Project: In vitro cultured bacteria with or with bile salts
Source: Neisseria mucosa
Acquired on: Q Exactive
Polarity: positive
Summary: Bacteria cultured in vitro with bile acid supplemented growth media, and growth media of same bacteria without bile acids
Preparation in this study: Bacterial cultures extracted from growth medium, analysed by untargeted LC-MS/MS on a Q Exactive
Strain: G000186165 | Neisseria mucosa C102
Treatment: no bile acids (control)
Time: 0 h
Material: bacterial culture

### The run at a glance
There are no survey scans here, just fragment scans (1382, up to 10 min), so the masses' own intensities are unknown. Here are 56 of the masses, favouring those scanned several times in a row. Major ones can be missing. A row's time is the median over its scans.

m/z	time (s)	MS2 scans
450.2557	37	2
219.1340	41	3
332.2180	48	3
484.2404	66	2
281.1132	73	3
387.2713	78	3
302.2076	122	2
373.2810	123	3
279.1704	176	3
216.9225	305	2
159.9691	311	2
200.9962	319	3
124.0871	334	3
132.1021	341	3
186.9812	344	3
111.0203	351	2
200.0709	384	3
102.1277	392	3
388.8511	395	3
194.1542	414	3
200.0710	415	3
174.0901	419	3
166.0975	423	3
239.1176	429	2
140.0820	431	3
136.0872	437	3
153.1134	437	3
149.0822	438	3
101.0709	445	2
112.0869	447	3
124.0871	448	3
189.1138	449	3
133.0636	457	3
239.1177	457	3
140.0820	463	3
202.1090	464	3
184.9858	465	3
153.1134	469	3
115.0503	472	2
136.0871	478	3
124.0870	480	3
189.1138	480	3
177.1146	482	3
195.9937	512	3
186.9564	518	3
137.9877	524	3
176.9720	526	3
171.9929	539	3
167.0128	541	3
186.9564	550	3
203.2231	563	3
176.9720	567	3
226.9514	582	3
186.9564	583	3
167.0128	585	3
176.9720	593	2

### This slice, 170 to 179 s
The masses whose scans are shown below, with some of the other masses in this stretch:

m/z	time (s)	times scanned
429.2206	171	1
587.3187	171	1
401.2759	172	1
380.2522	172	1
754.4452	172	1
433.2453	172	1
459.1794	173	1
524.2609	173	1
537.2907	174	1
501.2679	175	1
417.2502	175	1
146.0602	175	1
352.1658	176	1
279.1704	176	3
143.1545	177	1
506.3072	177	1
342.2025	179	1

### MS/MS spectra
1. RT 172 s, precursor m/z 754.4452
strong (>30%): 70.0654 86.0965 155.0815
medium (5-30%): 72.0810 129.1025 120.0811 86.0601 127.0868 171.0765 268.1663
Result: Ranked ion formulas (unconfirmed): C36H65N3NaO12+ 0.61. The first would be C36H65N3O12 as [M+Na]+. If C36H65N3NaO12+: assigned product ions: 268.1663 C13H22N3O3+, 171.0765 C7H11N2O3+, 155.0815 C7H11N2O2+, 129.1025 C6H13N2O+, 127.0868 C6H11N2O+, 120.0811 C8H10N+, 86.0965 C5H12N+, 86.0601 C4H8NO+, 72.0810 C4H10N+, 70.0654 C4H8N+.

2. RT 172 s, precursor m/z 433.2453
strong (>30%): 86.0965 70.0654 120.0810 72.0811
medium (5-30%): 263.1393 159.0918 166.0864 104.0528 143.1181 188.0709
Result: Best ion formula, uncertain: C22H33N4O5+. Estimated probability 0.56.
Fragment ions: 263.1393: C14H19N2O3+; 188.0709: C11H10NO2+; 166.0864: C9H12NO2+; 159.0918: C10H11N2+; 143.1181: C7H15N2O+; 120.0810: C8H10N+; 86.0965: C5H12N+; 72.0811: C4H10N+; 70.0654: C4H8N+

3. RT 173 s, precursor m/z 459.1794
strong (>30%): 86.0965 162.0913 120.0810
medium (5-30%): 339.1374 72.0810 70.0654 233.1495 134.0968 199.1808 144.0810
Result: Ranked ion formulas (unconfirmed): C20H31N2O8S+ 0.27; C22H28N4O5P+ 0.12. By mass alone: 144.0810 C10H10N+, 134.0968 C9H12N+, 120.0810 C8H10N+, 86.0965 C5H12N+, 72.0810 C4H10N+, 70.0654 C4H8N+.

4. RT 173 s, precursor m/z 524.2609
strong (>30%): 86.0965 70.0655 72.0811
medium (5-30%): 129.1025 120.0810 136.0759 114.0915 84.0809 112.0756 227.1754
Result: Ranked ion formulas (unconfirmed): C25H38N3O9+ 0.12. By mass alone: 136.0759 C8H10NO+, 129.1025 C6H13N2O+, 120.0810 C8H10N+, 114.0915 C6H12NO+, 112.0756 C6H10NO+, 86.0965 C5H12N+, 84.0809 C5H10N+, 72.0811 C4H10N+, 70.0655 C4H8N+.

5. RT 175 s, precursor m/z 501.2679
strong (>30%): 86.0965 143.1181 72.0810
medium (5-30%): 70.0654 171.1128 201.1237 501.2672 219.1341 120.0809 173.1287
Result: Likely formula C24H38N4O6 ([M+Na]+, ion C24H38N4NaO6+). Estimated probability 0.84. Class: Polypeptides. This ion alone may not settle the call.
Fragment ions: 501.2672: C24H38N4NaO6+ (precursor); 219.1341: C9H19N2O4+; 201.1237: C9H17N2O3+; 173.1287: C8H17N2O2+; 171.1128: C8H15N2O2+; 143.1181: C7H15N2O+; 120.0809: C8H10N+; 86.0965: C5H12N+; 72.0810: C4H10N+; 70.0654: C4H8N+

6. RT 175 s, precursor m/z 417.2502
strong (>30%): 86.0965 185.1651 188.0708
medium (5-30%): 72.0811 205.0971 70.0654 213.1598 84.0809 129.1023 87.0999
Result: Tentatively CCC(C)C(N)C(=O)NC(C(=O)NC(Cc1c[nH]c2ccccc12)C(=O)O)C(C)C or a related isomer (C22H32N4O4, [M+H]+). Estimated probability 0.53. Class: Polypeptides.
Fragment ions: 213.1598: C11H21N2O2+; 205.0971: C11H13N2O2+; 188.0708: C11H10NO2+; 185.1651: C10H21N2O+; 129.1023: C6H13N2O+; 86.0965: C5H12N+; 84.0809: C5H10N+; 72.0811: C4H10N+; 70.0654: C4H8N+
Chance of each structure for C22H32N4O4 [M+H]+: CCC(C)C(N)C(=O)NC(C(=O)NC(Cc1c[nH]c2ccccc12)C(=O)O)C(C)C: 0.15; CCC(C)C(NC(=O)C(N)C(C)C)C(=O)NC(Cc1c[nH]c2ccccc12)C(=O)O: 0.08; CC(C)CC(N)C(=O)NC(C(=O)NC(Cc1c[nH]c2ccccc12)C(=O)O)C(C)C: 0.08; none of these: 0.69

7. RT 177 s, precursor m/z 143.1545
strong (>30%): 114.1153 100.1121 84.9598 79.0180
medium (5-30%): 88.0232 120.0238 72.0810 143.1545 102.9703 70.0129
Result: Likely formula C8H18N2 ([M+H]+, ion C8H19N2+). Estimated probability 0.83.
Fragment ions: 143.1545: C8H19N2+ (precursor); 100.1121: C6H14N+ (C2H5N lost); 72.0810: C4H10N+ (C4H9N lost)

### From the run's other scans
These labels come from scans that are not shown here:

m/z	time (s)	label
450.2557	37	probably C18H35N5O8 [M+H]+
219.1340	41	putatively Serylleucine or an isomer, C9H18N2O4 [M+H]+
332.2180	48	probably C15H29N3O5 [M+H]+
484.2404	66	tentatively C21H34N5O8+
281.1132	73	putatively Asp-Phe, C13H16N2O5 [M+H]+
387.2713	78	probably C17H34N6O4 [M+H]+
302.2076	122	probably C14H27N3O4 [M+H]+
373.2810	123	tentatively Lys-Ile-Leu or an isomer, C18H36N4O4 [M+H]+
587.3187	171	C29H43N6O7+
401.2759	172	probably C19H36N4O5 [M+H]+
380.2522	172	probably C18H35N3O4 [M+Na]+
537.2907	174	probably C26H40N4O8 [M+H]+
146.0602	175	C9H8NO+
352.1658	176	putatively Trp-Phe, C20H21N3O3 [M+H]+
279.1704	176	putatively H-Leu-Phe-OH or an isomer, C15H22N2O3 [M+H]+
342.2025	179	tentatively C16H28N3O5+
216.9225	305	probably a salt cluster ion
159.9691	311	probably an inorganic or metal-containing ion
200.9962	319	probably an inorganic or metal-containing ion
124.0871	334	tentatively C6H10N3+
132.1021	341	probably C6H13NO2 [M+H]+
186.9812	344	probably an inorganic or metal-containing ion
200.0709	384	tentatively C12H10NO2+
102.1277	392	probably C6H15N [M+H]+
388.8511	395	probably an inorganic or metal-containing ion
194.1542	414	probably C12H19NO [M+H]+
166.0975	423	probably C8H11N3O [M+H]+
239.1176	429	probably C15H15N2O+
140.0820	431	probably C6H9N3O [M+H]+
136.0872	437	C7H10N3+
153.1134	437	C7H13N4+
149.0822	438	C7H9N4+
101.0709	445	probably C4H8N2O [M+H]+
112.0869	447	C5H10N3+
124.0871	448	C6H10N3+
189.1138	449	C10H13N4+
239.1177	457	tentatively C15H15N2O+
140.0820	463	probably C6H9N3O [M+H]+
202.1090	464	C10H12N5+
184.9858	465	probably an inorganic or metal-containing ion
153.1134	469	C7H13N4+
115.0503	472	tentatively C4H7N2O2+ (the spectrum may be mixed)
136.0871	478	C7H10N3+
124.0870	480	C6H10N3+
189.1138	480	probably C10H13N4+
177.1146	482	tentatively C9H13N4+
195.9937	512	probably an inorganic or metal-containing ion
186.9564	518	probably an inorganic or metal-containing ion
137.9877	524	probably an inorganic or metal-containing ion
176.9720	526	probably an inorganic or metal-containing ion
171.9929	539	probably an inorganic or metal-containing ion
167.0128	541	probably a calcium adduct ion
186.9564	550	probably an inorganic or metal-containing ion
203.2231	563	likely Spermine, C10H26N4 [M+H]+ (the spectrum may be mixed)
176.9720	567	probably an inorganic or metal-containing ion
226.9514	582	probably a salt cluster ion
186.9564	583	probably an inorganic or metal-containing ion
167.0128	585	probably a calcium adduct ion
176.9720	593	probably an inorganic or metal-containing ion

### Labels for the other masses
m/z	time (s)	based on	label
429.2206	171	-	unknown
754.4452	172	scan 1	unknown
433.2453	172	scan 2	tentatively C22H33N4O5+
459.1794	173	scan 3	unknown
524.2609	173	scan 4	unknown
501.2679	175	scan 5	probably C24H38N4O6 [M+Na]+
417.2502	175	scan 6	tentatively CCC(C)C(N)C(=O)NC(C(=O)NC(Cc1c[nH]c2ccccc12)C(=O)O)C(C)C or an isomer, C22H32N4O4 [M+H]+
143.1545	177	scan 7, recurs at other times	probably C8H18N2 [M+H]+ (perhaps background, or a peak's tail)
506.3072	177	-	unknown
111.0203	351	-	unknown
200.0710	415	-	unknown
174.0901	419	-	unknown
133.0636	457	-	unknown